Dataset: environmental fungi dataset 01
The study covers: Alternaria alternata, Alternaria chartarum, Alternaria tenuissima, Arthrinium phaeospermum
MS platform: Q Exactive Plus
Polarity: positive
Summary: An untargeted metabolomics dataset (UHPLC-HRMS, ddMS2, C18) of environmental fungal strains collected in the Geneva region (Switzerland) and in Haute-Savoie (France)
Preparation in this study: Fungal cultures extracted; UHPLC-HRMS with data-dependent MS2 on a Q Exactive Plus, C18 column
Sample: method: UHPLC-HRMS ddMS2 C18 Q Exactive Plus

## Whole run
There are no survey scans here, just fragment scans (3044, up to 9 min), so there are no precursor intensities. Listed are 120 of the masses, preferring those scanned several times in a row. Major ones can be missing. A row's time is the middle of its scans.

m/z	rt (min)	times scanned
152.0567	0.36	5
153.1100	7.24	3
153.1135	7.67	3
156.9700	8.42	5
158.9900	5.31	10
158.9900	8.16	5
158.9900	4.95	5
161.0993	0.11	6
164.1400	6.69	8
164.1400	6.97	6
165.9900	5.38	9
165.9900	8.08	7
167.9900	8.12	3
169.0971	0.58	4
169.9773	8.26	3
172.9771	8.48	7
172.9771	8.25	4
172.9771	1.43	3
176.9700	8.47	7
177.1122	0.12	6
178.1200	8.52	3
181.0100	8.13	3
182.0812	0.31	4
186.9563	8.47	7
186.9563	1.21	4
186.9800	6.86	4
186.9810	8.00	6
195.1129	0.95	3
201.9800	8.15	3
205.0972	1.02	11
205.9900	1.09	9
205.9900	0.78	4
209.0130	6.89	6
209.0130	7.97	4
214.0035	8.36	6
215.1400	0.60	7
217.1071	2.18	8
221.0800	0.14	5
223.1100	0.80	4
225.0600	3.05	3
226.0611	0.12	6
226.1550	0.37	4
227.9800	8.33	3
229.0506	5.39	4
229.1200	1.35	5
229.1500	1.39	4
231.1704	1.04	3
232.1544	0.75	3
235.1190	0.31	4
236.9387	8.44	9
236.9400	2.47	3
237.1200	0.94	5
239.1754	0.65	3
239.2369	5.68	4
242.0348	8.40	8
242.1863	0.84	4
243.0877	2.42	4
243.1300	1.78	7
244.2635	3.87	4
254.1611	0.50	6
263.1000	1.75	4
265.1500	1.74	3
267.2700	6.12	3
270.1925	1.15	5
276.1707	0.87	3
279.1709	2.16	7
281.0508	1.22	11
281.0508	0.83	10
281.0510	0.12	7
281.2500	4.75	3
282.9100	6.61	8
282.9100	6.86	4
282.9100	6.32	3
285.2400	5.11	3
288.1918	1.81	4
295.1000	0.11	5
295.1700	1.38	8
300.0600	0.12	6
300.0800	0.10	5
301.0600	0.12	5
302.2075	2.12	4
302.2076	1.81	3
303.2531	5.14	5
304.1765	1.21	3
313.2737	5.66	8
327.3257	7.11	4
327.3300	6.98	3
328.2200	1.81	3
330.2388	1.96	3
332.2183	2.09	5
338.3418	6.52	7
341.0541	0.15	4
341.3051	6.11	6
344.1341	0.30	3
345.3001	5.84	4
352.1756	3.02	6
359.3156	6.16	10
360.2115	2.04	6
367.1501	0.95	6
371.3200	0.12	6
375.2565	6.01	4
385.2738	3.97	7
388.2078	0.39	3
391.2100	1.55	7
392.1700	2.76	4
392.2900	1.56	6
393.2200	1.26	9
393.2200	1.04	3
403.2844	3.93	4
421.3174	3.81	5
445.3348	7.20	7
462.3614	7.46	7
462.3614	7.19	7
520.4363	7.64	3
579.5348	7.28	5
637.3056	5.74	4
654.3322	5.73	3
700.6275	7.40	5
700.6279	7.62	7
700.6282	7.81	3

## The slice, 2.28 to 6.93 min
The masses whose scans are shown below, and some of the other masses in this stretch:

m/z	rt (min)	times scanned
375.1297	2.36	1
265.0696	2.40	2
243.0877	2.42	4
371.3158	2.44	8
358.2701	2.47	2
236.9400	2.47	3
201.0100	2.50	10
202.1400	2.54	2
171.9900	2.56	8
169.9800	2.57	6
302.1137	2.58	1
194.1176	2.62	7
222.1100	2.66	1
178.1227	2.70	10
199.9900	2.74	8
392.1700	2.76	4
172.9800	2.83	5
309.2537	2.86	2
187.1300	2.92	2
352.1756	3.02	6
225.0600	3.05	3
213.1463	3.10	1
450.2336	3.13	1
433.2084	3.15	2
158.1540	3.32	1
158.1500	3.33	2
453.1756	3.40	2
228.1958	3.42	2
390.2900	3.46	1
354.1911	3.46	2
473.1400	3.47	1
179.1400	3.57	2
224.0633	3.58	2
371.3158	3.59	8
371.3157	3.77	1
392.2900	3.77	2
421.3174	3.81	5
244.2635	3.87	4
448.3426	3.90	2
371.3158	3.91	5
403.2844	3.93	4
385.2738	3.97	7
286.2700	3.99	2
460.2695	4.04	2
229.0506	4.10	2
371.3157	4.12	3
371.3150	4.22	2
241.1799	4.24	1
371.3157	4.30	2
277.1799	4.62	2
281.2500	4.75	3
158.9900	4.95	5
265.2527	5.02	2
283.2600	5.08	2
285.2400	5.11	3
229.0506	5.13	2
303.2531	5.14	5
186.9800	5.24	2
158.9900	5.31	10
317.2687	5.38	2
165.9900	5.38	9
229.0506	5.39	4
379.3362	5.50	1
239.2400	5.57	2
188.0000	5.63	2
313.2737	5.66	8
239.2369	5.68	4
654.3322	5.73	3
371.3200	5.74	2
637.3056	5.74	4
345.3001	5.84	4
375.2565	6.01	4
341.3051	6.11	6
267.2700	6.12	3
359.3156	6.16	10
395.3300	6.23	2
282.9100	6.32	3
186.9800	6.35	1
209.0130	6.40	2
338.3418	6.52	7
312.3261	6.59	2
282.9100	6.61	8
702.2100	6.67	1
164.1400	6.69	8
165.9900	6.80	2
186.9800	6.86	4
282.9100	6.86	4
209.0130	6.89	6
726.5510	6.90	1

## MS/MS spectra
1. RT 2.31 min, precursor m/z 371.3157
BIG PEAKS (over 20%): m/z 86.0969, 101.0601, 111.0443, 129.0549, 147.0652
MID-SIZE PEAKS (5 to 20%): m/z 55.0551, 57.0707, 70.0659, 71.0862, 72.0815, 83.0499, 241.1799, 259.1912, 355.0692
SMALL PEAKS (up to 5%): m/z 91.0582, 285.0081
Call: No annotation.

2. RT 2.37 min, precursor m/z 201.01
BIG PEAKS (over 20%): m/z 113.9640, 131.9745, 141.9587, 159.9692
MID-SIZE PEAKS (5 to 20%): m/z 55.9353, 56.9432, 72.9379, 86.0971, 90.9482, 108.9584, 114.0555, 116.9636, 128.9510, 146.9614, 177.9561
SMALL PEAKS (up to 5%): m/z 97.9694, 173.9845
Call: Likely inorganic or metal-containing ion.

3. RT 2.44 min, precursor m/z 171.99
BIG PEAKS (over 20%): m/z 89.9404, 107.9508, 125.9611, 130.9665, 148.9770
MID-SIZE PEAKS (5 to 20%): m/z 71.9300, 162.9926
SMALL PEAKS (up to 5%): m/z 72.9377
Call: Likely inorganic or metal-containing ion.

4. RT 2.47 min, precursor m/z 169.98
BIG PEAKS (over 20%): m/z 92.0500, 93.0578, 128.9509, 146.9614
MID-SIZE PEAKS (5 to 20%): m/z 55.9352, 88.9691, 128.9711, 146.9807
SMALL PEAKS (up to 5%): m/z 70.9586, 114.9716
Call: Likely inorganic or metal-containing ion.

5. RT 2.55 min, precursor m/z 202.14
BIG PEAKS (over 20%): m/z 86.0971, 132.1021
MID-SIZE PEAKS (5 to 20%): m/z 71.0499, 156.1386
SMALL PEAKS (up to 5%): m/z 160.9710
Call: Unknown.

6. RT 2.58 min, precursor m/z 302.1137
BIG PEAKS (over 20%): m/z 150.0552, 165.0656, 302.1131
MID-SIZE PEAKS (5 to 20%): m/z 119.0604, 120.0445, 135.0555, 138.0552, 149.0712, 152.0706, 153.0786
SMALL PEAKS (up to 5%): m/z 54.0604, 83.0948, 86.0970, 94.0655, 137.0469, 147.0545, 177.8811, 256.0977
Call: Unknown.

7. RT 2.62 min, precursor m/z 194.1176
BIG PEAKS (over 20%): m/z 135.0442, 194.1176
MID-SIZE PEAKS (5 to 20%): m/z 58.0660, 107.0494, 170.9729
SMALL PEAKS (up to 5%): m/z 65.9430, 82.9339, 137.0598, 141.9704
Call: Unassigned.

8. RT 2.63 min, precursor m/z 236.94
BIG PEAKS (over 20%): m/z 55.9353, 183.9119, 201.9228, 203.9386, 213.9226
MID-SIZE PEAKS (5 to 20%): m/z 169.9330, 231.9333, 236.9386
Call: Likely inorganic or metal-containing ion.

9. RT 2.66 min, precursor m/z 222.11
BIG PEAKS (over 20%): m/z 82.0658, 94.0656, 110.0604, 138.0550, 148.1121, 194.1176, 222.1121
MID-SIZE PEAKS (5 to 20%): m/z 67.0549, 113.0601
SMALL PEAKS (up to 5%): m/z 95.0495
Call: Unassigned.

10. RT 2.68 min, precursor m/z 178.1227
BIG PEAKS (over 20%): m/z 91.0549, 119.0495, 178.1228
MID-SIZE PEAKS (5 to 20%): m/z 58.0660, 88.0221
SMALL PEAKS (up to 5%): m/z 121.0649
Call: Unassigned.

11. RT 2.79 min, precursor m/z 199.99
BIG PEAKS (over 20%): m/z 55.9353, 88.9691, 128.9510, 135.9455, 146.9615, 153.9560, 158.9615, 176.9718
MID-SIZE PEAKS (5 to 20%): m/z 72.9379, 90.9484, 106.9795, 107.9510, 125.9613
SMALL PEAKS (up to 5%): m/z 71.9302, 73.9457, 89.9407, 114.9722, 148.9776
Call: Likely inorganic or metal-containing ion.

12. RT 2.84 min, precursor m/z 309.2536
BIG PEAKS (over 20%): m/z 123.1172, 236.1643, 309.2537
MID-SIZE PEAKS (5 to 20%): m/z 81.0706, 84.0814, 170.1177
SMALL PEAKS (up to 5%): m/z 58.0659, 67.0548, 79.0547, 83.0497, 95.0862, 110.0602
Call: Unknown.

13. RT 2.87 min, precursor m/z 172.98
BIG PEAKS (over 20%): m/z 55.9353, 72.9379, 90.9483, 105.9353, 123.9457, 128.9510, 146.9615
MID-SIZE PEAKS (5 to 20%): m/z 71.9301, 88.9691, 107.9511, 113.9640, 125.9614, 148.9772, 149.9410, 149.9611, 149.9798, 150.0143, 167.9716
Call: Likely inorganic or metal-containing ion.

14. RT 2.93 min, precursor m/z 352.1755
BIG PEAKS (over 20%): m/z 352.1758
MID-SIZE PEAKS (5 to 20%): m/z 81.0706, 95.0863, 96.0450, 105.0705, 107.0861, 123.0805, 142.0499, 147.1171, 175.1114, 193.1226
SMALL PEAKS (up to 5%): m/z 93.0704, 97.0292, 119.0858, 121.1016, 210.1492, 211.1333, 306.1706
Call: Unknown.

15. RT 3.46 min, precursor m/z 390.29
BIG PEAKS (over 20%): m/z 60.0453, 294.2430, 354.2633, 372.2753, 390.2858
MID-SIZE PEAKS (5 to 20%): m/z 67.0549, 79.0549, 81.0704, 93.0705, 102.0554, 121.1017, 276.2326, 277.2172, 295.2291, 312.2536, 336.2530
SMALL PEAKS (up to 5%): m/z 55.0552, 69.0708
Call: No confident match or formula.

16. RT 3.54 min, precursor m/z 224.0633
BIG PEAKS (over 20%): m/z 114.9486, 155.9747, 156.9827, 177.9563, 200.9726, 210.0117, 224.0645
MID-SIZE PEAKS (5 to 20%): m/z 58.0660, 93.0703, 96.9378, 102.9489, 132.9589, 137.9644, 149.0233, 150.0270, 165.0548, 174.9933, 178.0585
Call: No confident match or formula.

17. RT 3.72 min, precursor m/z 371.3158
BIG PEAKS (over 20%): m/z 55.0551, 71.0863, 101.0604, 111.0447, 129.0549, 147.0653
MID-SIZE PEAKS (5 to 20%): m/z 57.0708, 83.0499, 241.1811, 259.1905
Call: [M+H]+ of Di(2-ethylhexyl) adipate (C22H42O4); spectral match. CCCCC(CC)COC(=O)CCCCC(=O)OCC(CC)CCCC Isomers are not excluded.
Peaks:
- 55.0551: C4H7+
- 57.0708: C4H9+ (*CCCC)
- 71.0863: C5H11+
- 83.0499: C5H7O+
- 101.0604: C5H9O2+
- 111.0447: C6H7O2+
- 129.0549: C6H9O3+
- 147.0653: C6H11O4+
- 241.1811: C14H25O3+ (*C(=O)CCCCC(=O)OCC(CC)CCCC)
- 259.1905: C14H27O4+ (*OC(=O)CCCCC(=O)OCC(CC)CCCC)

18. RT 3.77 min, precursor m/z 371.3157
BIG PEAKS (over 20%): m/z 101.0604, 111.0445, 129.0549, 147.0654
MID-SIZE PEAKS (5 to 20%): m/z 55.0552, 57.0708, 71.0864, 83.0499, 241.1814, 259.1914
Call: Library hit: Di(2-ethylhexyl) adipate; C22H42O4; [M+H]+; CCCCC(CC)COC(=O)CCCCC(=O)OCC(CC)CCCC. Class: Lipids and lipid-like molecules / Fatty Acyls.
Peaks:
- 55.0552: C4H7+
- 57.0708: C4H9+ (*CCCC)
- 71.0864: C5H11+
- 83.0499: C5H7O+
- 101.0604: C5H9O2+
- 111.0445: C6H7O2+
- 129.0549: C6H9O3+
- 147.0654: C6H11O4+
- 241.1814: C14H25O3+ (*C(=O)CCCCC(=O)OCC(CC)CCCC)
- 259.1914: C14H27O4+ (*OC(=O)CCCCC(=O)OCC(CC)CCCC)

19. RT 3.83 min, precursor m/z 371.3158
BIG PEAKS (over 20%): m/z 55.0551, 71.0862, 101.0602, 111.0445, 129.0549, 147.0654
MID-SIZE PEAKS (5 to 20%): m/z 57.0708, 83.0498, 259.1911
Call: Putatively Di(2-ethylhexyl) adipate (C22H42O4, [M+H]+): C(OC(=O)CCCCC(=O)OCC(CC)CCCC)C(CC)CCCC.
Peaks:
- 55.0551: C4H7+
- 57.0708: C4H9+ (*CCCC)
- 71.0862: C5H11+
- 83.0498: C5H7O+
- 101.0602: C5H9O2+
- 111.0445: C6H7O2+
- 129.0549: C6H9O3+
- 147.0654: C6H11O4+
- 259.1911: C14H27O4+ (*OC(=O)CCCCC(=O)OCC(CC)CCCC)

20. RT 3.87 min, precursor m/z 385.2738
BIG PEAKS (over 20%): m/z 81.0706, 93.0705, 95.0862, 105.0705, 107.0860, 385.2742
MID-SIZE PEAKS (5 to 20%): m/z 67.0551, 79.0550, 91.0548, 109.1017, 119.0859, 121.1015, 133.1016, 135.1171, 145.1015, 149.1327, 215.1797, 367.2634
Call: No annotation.

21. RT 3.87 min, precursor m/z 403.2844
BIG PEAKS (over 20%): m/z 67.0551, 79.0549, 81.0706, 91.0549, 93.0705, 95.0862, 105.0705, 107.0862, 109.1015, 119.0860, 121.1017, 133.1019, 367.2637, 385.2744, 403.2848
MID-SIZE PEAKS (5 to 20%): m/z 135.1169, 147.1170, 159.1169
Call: No confident match or formula.

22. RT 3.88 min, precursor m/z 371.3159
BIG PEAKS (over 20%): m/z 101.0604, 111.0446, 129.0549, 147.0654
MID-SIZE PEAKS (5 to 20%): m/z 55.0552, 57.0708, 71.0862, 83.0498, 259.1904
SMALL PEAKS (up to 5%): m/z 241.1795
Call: C22H42O4, seen as [M+H]+. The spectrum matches Di(2-ethylhexyl) adipate, CCCCC(CC)COC(=O)CCCCC(=O)OCC(CC)CCCC (MSI level 2).
Peaks:
- 55.0552: C4H7+
- 57.0708: C4H9+ (*CCCC)
- 71.0862: C5H11+
- 83.0498: C5H7O+
- 101.0604: C5H9O2+
- 111.0446: C6H7O2+
- 129.0549: C6H9O3+
- 147.0654: C6H11O4+
- 241.1795: C14H25O3+ (*C(=O)CCCCC(=O)OCC(CC)CCCC)
- 259.1904: C14H27O4+ (*OC(=O)CCCCC(=O)OCC(CC)CCCC)

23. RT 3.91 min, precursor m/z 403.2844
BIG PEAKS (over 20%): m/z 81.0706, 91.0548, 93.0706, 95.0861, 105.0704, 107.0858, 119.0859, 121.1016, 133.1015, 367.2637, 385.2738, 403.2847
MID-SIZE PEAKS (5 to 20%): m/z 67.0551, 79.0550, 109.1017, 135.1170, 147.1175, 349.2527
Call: [M+H]+ of C25H38O4. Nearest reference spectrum terpestacin, O=C1C(=O)C2(C)CC=C(C)CCC=C(C)CCC(O)C(C)CCC2C1=C(C)CO; the fit is partial, so an isomer is as likely. Ambiguous: CC1=CCC2(C)C(=O)C(O)=C(C(C)CO)C2CC=C(C)C(O)CCC(C)=CCC1 fits too.
Peaks:
- 79.0550: C6H7+
- 81.0706: C6H9+
- 91.0548: C7H7+
- 93.0706: C7H9+
- 95.0861: C7H11+
- 105.0704: C8H9+
- 107.0858: C8H11+
- 109.1017: C8H13+
- 119.0859: C9H11+
- 121.1016: C9H13+
- 133.1015: C10H13+
- 135.1170: C10H15+
- 147.1175: C11H15+
- 367.2637: C25H35O2+ loss of 2 H2O
- 385.2738: C25H37O3+ loss of H2O
- 403.2847: precursor

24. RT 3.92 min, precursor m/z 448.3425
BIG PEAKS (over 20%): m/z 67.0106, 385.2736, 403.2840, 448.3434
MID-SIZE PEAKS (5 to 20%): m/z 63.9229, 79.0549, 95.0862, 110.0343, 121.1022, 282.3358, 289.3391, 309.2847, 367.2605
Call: No confident match or formula.

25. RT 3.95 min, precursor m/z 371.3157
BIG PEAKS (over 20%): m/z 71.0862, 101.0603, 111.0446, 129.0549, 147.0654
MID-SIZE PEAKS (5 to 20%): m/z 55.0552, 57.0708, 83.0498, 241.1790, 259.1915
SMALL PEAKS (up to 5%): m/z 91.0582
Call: [M+H]+, C22H42O4, CCCCC(CC)COC(=O)CCCCC(=O)OCC(CC)CCCC, Di(2-ethylhexyl) adipate [level 2]. Class: Fatty Acyls.
Peaks:
- 55.0552: C4H7+
- 57.0708: C4H9+ (*CCCC)
- 71.0862: C5H11+
- 83.0498: C5H7O+
- 101.0603: C5H9O2+
- 111.0446: C6H7O2+
- 129.0549: C6H9O3+
- 147.0654: C6H11O4+
- 259.1915: C14H27O4+ (*OC(=O)CCCCC(=O)OCC(CC)CCCC)

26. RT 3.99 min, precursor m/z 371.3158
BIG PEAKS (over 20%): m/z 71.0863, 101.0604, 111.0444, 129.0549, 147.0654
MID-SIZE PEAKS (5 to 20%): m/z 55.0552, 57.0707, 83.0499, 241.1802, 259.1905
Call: Level 2: Di(2-ethylhexyl) adipate | C22H42O4 | [M+H]+ | CCCCC(CC)COC(=O)CCCCC(=O)OCC(CC)CCCC. (Fatty Acyls).
Peaks:
- 55.0552: C4H7+
- 57.0707: C4H9+ (*CCCC)
- 71.0863: C5H11+
- 83.0499: C5H7O+
- 101.0604: C5H9O2+
- 111.0444: C6H7O2+
- 129.0549: C6H9O3+
- 147.0654: C6H11O4+
- 241.1802: C14H25O3+ (*C(=O)CCCCC(=O)OCC(CC)CCCC)
- 259.1905: C14H27O4+ (*OC(=O)CCCCC(=O)OCC(CC)CCCC)

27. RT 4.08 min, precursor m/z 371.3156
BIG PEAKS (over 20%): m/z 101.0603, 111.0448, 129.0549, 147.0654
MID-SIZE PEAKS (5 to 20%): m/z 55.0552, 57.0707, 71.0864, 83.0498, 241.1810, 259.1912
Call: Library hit: Di(2-ethylhexyl) adipate; C22H42O4; [M+H]+; CCCCC(CC)COC(=O)CCCCC(=O)OCC(CC)CCCC. No standard was run, so an isomer is possible. Compound class: Lipids and lipid-like molecules / Fatty Acyls.
Peaks:
- 55.0552: C4H7+
- 57.0707: C4H9+ (*CCCC)
- 71.0864: C5H11+
- 83.0498: C5H7O+
- 101.0603: C5H9O2+
- 111.0448: C6H7O2+
- 129.0549: C6H9O3+
- 147.0654: C6H11O4+
- 241.1810: C14H25O3+ (*C(=O)CCCCC(=O)OCC(CC)CCCC)
- 259.1912: C14H27O4+ (*OC(=O)CCCCC(=O)OCC(CC)CCCC)

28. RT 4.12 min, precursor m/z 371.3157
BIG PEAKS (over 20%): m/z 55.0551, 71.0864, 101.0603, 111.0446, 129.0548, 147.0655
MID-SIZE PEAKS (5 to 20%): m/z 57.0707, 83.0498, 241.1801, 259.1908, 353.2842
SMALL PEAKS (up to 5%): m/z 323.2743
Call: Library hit: Di(2-ethylhexyl) adipate; C22H42O4; [M+H]+; CCCCC(CC)COC(=O)CCCCC(=O)OCC(CC)CCCC. Isomers are not excluded.
Peaks:
- 55.0551: C4H7+
- 57.0707: C4H9+ (*CCCC)
- 71.0864: C5H11+
- 83.0498: C5H7O+
- 101.0603: C5H9O2+
- 111.0446: C6H7O2+
- 129.0548: C6H9O3+
- 147.0655: C6H11O4+
- 241.1801: C14H25O3+ (*C(=O)CCCCC(=O)OCC(CC)CCCC)
- 259.1908: C14H27O4+ (*OC(=O)CCCCC(=O)OCC(CC)CCCC)

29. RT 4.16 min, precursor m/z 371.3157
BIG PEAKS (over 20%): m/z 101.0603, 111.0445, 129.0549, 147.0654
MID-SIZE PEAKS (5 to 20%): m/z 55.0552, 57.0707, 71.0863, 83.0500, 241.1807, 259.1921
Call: [M+H]+ of Di(2-ethylhexyl) adipate (C22H42O4); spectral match. C(CC)CC(CC)COC(=O)CCCCC(=O)OCC(CC)CCCC.
Peaks:
- 55.0552: C4H7+
- 57.0707: C4H9+ (*CCCC)
- 71.0863: C5H11+
- 83.0500: C5H7O+
- 101.0603: C5H9O2+
- 111.0445: C6H7O2+
- 129.0549: C6H9O3+
- 147.0654: C6H11O4+
- 241.1807: C14H25O3+ (*C(=O)CCCCC(=O)OCC(CC)CCCC)

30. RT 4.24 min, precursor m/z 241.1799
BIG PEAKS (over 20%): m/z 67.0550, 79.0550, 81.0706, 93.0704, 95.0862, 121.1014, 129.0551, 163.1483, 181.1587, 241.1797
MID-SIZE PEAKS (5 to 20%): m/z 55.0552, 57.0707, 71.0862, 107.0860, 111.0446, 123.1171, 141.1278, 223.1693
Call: Unassigned.

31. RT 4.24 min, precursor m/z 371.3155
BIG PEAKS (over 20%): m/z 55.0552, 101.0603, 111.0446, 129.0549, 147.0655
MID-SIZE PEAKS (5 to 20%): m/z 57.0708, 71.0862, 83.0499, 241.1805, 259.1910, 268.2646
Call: Putatively Di(2-ethylhexyl) adipate (C22H42O4, [M+H]+): CCCCC(CC)COC(=O)CCCCC(=O)OCC(CC)CCCC.
Peaks:
- 55.0552: C4H7+
- 57.0708: C4H9+ (*CCCC)
- 71.0862: C5H11+
- 83.0499: C5H7O+
- 101.0603: C5H9O2+
- 111.0446: C6H7O2+
- 129.0549: C6H9O3+
- 147.0655: C6H11O4+
- 241.1805: C14H25O3+ (*C(=O)CCCCC(=O)OCC(CC)CCCC)
- 259.1910: C14H27O4+ (*OC(=O)CCCCC(=O)OCC(CC)CCCC)

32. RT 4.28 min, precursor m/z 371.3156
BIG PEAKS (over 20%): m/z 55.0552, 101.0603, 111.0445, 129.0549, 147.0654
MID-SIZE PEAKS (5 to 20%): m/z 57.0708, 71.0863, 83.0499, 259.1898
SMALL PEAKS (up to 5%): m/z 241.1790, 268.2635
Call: Di(2-ethylhexyl) adipate, C22H42O4, [M+H]+, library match (level 2). SMILES CCC(CCCC)COC(=O)CCCCC(=O)OCC(CC)CCCC. Class: Fatty Acyls.
Peaks:
- 55.0552: C4H7+
- 57.0708: C4H9+ (*CCCC)
- 71.0863: C5H11+
- 83.0499: C5H7O+
- 101.0603: C5H9O2+
- 111.0445: C6H7O2+
- 129.0549: C6H9O3+
- 147.0654: C6H11O4+

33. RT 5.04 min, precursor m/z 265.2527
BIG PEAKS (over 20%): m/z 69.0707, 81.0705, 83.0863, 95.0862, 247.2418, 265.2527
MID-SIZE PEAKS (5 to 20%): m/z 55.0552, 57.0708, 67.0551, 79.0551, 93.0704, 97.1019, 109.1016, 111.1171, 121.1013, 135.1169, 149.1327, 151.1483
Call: No confident match or formula.

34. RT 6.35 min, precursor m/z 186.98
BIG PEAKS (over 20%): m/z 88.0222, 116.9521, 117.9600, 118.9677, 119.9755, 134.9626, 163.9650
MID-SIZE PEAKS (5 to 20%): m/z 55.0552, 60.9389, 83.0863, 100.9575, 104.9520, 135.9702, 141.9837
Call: Likely inorganic or metal-containing ion.

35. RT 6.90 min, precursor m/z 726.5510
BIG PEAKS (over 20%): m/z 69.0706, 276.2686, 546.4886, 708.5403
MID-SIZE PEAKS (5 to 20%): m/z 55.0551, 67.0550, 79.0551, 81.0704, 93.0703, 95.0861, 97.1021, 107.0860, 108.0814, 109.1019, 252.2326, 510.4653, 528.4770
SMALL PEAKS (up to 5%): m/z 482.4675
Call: Unknown.

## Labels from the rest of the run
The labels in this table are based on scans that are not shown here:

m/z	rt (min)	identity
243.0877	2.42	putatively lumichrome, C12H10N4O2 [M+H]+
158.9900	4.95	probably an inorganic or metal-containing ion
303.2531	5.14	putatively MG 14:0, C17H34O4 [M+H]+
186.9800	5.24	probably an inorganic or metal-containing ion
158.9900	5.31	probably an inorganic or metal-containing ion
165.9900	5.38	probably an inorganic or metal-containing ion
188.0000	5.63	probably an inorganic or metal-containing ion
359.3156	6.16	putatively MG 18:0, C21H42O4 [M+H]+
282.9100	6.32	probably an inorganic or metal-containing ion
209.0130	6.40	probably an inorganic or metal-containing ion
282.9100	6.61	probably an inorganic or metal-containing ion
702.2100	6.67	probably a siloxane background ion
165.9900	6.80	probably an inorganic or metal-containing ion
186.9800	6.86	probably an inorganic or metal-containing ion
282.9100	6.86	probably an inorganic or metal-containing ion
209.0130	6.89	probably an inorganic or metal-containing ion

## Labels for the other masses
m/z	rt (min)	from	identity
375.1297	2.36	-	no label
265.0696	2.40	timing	probably [M+Na]+ of the molecule that gives 243.0877 (putatively lumichrome)
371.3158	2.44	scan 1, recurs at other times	no label (perhaps background, or a peak's tail)
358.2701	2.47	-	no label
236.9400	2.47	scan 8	probably an inorganic or metal-containing ion
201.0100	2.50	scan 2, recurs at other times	probably an inorganic or metal-containing ion (perhaps background, or a peak's tail)
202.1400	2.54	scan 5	no label
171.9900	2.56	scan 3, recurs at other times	probably an inorganic or metal-containing ion (perhaps background, or a peak's tail)
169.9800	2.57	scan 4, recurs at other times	probably an inorganic or metal-containing ion (perhaps background, or a peak's tail)
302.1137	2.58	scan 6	no label
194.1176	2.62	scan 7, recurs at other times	no label (perhaps background, or a peak's tail)
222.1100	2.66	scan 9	no label
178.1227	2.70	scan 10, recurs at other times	no label (perhaps background, or a peak's tail)
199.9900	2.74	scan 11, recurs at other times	probably an inorganic or metal-containing ion (perhaps background, or a peak's tail)
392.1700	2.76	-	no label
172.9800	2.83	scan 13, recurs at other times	probably an inorganic or metal-containing ion (perhaps background, or a peak's tail)
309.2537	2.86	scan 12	no label
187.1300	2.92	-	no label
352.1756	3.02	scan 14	no label
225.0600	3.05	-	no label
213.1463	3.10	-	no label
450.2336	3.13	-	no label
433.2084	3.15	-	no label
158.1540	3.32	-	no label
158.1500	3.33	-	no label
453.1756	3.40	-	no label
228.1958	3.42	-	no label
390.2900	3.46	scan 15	no label
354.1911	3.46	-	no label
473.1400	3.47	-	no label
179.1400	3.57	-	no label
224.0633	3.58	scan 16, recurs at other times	no label (perhaps background, or a peak's tail)
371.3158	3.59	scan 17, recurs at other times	putatively Di(2-ethylhexyl) adipate, C22H42O4 [M+H]+, usually a lab contaminant (perhaps background, or a peak's tail)
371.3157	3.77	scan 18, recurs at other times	putatively Di(2-ethylhexyl) adipate, C22H42O4 [M+H]+, usually a lab contaminant (perhaps background, or a peak's tail)
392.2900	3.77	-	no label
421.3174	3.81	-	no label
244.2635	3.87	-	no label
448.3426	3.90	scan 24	no label
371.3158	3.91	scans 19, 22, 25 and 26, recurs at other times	putatively Di(2-ethylhexyl) adipate, C22H42O4 [M+H]+, usually a lab contaminant (perhaps background, or a peak's tail)
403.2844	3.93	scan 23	tentatively terpestacin or an isomer, C25H38O4 [M+H]+
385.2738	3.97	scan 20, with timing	probably [M+H-H2O]+ of the molecule that gives 403.2844 (tentatively terpestacin or an isomer)
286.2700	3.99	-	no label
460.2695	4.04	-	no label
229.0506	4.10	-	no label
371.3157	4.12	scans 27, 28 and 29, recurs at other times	putatively Di(2-ethylhexyl) adipate, C22H42O4 [M+H]+, usually a lab contaminant (perhaps background, or a peak's tail)
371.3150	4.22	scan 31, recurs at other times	putatively Di(2-ethylhexyl) adipate, C22H42O4 [M+H]+, usually a lab contaminant (perhaps background, or a peak's tail)
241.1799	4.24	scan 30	no label
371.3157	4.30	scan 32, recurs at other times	putatively Di(2-ethylhexyl) adipate, C22H42O4 [M+H]+, usually a lab contaminant (perhaps background, or a peak's tail)
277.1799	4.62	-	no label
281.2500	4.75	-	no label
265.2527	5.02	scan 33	no label
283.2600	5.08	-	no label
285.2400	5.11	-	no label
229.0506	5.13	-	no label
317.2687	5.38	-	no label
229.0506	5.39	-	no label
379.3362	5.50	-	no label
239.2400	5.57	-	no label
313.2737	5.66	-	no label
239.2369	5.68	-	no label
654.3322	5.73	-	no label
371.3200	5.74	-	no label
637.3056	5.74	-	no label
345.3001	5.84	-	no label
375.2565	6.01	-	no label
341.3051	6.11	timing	probably [M+H-H2O]+ of the molecule that gives 359.3156 (putatively MG 18:0)
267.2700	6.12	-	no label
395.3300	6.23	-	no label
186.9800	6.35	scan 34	probably an inorganic or metal-containing ion
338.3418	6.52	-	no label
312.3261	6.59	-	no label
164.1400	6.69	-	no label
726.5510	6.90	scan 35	no label

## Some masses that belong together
- At 2.42 min, 2 masses probably come from one molecule, putatively lumichrome (C12H10N4O2): 243.0877 [M+H]+ and 265.0696 [M+Na]+.
- At 3.93 min, 2 masses probably come from one molecule, tentatively terpestacin or an isomer (C25H38O4): 403.2844 [M+H]+ and 385.2738 [M+H-H2O]+.
- At 6.16 min, 2 masses probably come from one molecule, putatively MG 18:0 (C21H42O4): 359.3156 [M+H]+ and 341.3051 [M+H-H2O]+.